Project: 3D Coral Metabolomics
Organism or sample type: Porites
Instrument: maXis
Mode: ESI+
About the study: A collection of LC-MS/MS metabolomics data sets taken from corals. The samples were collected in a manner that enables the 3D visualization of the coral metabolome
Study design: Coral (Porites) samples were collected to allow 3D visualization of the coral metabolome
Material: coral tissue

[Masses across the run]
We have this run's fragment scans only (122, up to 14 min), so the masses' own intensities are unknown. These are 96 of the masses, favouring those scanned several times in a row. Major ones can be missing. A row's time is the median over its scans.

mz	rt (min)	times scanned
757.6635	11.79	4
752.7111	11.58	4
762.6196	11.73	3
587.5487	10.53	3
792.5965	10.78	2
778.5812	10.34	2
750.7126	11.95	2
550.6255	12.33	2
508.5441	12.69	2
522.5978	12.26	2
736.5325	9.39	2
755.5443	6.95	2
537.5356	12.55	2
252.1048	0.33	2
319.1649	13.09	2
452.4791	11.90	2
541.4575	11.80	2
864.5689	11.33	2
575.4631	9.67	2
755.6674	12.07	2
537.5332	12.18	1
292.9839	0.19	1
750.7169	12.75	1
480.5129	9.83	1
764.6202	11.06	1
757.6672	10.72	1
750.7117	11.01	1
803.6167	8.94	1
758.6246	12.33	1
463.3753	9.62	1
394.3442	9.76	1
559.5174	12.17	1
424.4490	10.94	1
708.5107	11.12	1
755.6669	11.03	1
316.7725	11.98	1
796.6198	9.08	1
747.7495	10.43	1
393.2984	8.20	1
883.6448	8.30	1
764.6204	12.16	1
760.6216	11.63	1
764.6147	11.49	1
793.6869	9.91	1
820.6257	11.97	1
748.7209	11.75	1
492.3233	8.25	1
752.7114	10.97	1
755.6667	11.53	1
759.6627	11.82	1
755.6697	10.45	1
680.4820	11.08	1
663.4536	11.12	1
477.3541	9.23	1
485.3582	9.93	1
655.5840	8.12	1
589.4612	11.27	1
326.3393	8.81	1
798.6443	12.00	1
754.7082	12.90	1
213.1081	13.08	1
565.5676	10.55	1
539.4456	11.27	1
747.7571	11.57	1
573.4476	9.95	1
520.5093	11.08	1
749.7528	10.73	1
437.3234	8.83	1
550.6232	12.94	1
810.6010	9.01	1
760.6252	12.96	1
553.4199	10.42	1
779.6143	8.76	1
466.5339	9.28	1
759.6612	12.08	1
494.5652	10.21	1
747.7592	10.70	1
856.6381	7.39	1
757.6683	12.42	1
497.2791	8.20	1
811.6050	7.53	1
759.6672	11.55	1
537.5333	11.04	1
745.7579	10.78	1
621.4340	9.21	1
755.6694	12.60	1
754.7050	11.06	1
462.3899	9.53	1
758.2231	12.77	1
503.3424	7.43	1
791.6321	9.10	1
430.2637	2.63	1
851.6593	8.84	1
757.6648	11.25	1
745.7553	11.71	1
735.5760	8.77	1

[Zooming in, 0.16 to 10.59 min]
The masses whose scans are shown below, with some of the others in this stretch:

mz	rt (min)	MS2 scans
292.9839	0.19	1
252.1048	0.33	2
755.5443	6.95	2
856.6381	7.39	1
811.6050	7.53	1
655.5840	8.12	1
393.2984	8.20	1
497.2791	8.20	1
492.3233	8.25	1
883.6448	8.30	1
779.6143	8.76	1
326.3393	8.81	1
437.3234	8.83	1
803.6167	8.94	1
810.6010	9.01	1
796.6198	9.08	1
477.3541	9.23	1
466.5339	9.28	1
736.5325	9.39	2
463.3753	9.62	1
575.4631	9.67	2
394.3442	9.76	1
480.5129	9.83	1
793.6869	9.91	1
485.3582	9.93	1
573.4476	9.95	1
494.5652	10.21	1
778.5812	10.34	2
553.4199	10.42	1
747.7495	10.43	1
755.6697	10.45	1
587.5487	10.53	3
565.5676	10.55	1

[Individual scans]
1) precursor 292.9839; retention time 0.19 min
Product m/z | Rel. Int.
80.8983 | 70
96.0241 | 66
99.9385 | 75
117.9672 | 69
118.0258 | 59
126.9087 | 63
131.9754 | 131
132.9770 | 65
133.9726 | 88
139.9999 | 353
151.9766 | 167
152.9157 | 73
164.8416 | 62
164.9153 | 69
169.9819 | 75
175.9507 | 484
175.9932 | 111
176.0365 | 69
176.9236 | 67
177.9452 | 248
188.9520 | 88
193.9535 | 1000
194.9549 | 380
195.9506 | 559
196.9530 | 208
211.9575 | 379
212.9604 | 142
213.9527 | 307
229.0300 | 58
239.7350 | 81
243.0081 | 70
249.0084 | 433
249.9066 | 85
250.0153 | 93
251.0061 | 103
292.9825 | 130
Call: No formula scored well. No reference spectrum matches.

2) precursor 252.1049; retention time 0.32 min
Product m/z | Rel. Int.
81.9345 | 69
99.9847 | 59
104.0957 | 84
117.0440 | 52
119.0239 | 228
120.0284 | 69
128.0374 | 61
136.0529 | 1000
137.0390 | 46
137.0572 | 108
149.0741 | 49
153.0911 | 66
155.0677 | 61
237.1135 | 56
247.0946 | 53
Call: Tentative formulas, best first: C13H18NO2S+, score 0.20. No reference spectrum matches.

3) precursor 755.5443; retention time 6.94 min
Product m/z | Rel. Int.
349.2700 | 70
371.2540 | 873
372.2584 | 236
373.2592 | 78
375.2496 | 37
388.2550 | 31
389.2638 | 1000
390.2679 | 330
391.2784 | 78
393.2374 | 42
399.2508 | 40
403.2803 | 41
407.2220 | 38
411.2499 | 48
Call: Ion formula probably C44H76NaO8+.
Assigned peaks: 403.2803 C23H40NaO4+; 393.2374 C24H34NaO3+; 389.2638 C22H38NaO4+; 371.2540 C22H36NaO3+; 349.2700 C20H38NaO3+

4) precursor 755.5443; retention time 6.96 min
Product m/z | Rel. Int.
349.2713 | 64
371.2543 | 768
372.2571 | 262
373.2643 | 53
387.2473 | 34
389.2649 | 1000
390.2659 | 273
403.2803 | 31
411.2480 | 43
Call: Ion formula probably C44H76NaO8+.
Assigned peaks: 411.2480 C24H36NaO4+; 389.2649 C22H38NaO4+; 371.2543 C22H36NaO3+

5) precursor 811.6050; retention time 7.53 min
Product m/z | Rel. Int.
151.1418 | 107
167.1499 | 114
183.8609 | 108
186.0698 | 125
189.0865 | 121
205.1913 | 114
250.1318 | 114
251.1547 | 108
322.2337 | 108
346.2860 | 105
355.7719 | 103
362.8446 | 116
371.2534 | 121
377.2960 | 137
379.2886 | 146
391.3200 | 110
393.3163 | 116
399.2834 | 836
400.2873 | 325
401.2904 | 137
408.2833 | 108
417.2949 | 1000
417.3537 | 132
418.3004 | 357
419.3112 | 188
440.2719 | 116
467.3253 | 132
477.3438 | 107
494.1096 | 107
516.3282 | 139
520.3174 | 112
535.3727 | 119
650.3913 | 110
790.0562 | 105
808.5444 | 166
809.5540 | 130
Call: Ion formula C48H84NaO8+; adduct and structure open. This scan alone may not settle the call.

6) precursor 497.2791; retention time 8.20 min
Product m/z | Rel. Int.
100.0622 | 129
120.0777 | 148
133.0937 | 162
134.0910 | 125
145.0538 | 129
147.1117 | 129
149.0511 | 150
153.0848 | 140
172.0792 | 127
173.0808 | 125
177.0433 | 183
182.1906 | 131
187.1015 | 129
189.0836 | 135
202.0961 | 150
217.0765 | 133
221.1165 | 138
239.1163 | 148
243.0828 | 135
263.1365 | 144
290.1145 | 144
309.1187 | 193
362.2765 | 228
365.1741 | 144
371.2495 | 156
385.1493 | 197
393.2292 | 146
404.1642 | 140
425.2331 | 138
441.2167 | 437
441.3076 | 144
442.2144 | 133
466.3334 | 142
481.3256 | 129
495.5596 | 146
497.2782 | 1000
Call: Ion formula probably C30H38N2NaO3+. This ion alone may not settle the call.
Assigned peaks: 497.2782 C30H38N2NaO3+ (precursor); 441.2167 C26H30N2NaO3+; 393.2292 C26H30N2Na+; 385.1493 C22H22N2NaO3+; 371.2495 C26H31N2+; 309.1187 C16H18N2NaO3+; 290.1145 C17H17NNaO2+; 263.1365 C12H20N2NaO3+; 217.0765 C15H9N2+; 182.1906 C12H24N+; 147.1117 C6H15N2O2+; 120.0777 C6H11NNa+

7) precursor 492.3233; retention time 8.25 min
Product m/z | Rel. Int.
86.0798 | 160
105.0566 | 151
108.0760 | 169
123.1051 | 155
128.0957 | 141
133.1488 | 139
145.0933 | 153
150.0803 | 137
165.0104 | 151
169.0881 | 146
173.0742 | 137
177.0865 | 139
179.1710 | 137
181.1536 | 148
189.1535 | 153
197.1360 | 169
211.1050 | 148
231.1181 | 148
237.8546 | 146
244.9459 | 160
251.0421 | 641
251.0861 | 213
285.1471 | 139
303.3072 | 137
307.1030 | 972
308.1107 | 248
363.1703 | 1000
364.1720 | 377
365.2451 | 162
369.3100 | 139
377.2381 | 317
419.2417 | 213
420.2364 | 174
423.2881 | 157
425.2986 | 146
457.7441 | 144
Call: Ion formula probably C30H42N3O3+. This scan alone may not settle the call. Some main peaks are unassigned, so the spectrum may be mixed.

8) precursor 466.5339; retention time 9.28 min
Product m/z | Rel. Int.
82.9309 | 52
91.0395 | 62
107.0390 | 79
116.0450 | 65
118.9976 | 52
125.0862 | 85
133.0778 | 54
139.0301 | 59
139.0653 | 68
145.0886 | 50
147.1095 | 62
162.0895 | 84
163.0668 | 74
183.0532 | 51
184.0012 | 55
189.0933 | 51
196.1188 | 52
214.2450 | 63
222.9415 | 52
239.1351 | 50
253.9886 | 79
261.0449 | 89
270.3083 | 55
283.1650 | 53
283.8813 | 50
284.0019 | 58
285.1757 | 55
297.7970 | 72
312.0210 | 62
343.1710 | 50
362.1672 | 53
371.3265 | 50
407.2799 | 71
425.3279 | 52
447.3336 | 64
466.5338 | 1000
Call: Ion formula probably C32H68N+. This scan alone may not settle the call.

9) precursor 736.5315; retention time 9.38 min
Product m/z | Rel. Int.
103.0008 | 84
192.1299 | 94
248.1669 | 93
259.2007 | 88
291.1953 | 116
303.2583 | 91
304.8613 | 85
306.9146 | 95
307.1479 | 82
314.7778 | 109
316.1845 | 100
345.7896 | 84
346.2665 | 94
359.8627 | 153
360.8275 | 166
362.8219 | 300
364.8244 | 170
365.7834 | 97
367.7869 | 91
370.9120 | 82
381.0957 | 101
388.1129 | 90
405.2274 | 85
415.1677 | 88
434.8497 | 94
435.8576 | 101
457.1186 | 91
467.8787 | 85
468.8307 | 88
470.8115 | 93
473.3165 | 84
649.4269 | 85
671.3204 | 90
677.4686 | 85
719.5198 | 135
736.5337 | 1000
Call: Ion formula probably C40H75NNaO9+. This ion alone may not settle the call.

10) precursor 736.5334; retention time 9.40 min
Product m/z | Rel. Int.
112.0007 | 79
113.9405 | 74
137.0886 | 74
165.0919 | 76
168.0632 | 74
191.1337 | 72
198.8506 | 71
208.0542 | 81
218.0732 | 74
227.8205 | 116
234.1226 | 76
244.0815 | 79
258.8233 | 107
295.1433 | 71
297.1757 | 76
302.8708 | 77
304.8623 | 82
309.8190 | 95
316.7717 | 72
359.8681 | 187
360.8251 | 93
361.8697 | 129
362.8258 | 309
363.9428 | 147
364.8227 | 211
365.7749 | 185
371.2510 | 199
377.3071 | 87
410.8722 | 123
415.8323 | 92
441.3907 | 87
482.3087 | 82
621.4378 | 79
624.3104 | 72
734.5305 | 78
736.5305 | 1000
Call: Ion formula C40H75NNaO9+; adduct and structure open. This ion alone may not settle the call. Some main peaks are unassigned, so the spectrum may be mixed.

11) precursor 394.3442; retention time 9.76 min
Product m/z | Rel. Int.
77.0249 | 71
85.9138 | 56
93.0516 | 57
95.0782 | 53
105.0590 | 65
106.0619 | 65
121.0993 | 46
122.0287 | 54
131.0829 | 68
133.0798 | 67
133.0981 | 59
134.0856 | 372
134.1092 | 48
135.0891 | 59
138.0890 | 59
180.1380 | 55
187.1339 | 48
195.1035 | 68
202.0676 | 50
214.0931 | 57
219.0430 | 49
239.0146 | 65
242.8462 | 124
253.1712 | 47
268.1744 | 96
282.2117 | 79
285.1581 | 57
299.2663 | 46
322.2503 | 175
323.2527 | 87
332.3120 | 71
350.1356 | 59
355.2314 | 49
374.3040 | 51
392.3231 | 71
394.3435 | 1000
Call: Ion formula probably C28H44N+. This scan alone may not settle the call.

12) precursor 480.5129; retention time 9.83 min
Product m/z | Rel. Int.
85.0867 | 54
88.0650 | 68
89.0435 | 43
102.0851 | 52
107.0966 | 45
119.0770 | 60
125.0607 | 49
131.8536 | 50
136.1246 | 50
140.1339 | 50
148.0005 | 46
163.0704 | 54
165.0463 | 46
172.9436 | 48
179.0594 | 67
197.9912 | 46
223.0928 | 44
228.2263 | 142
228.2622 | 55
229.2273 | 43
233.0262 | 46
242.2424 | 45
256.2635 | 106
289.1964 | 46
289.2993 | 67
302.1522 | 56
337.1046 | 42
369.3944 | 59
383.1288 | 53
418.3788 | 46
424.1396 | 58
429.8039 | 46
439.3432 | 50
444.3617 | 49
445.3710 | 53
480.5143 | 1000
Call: Ion formula probably C32H66NO+. This scan alone may not settle the call.

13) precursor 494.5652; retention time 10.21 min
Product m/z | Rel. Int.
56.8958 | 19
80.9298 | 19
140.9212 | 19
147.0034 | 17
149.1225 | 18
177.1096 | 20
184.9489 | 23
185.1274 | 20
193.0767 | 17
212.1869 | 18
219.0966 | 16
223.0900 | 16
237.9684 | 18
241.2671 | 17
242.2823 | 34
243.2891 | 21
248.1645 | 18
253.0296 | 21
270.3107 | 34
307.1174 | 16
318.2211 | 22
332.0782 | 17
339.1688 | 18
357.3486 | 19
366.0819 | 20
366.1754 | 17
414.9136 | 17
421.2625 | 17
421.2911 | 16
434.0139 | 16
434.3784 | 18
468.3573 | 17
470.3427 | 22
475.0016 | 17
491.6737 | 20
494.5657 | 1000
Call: Ion formula probably C34H72N+.

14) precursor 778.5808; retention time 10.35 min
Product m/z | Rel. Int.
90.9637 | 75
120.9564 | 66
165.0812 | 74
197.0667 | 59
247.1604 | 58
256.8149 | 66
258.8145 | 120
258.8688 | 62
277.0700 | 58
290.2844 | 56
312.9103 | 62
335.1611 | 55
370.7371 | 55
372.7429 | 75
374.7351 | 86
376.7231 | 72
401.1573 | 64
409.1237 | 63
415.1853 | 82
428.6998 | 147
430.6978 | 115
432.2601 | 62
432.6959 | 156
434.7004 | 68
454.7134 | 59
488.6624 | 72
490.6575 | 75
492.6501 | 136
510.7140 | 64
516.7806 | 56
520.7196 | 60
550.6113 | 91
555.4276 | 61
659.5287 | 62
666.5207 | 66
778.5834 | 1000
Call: Ion formula probably C43H81NNaO9+. This ion alone may not settle the call.

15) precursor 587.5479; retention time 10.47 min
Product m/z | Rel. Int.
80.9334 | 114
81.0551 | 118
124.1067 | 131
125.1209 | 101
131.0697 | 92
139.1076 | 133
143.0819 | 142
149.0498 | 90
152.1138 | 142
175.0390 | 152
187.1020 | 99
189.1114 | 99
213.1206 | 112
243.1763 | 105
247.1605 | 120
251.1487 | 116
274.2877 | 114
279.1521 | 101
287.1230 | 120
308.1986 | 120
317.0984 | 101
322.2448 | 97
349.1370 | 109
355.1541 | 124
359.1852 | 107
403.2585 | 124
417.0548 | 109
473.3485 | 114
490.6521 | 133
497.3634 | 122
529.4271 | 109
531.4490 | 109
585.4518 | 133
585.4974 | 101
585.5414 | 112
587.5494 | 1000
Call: Ion formula probably C36H72N2NaO2+. This ion alone may not settle the call. Some main peaks are unassigned, so the spectrum may be mixed.

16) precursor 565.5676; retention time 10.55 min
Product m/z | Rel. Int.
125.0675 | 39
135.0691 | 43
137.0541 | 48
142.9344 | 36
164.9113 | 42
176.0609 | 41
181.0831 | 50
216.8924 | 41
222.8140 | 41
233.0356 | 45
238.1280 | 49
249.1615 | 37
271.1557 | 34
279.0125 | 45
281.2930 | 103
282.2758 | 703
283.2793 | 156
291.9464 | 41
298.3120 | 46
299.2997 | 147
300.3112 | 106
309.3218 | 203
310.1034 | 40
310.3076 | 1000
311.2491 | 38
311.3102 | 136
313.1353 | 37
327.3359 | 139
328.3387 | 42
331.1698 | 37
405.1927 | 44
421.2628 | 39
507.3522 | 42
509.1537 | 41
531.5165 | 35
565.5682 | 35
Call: Ion formula probably C36H73N2O2+.

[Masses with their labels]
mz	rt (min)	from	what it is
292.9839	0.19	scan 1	no label
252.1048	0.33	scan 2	no label
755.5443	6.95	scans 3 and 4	tentatively C44H76NaO8+
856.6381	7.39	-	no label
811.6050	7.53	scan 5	probably C48H84NaO8+
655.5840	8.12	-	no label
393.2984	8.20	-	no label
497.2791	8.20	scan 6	tentatively C30H38N2NaO3+
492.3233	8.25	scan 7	tentatively C30H42N3O3+ (the spectrum may be mixed)
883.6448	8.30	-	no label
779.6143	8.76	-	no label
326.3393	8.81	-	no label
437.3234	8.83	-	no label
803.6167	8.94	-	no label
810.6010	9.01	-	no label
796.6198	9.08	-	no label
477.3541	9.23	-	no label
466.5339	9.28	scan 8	tentatively C32H68N+
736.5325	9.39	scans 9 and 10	tentatively C40H75NNaO9+
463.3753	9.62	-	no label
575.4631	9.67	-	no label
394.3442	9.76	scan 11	tentatively C28H44N+
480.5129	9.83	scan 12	tentatively C32H66NO+
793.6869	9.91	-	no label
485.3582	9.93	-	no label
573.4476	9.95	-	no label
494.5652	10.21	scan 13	tentatively C34H72N+
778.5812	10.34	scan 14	tentatively C43H81NNaO9+
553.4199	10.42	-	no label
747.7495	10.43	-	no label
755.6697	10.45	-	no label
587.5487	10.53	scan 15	tentatively C36H72N2NaO2+ (the spectrum may be mixed)
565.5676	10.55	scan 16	tentatively C36H73N2O2+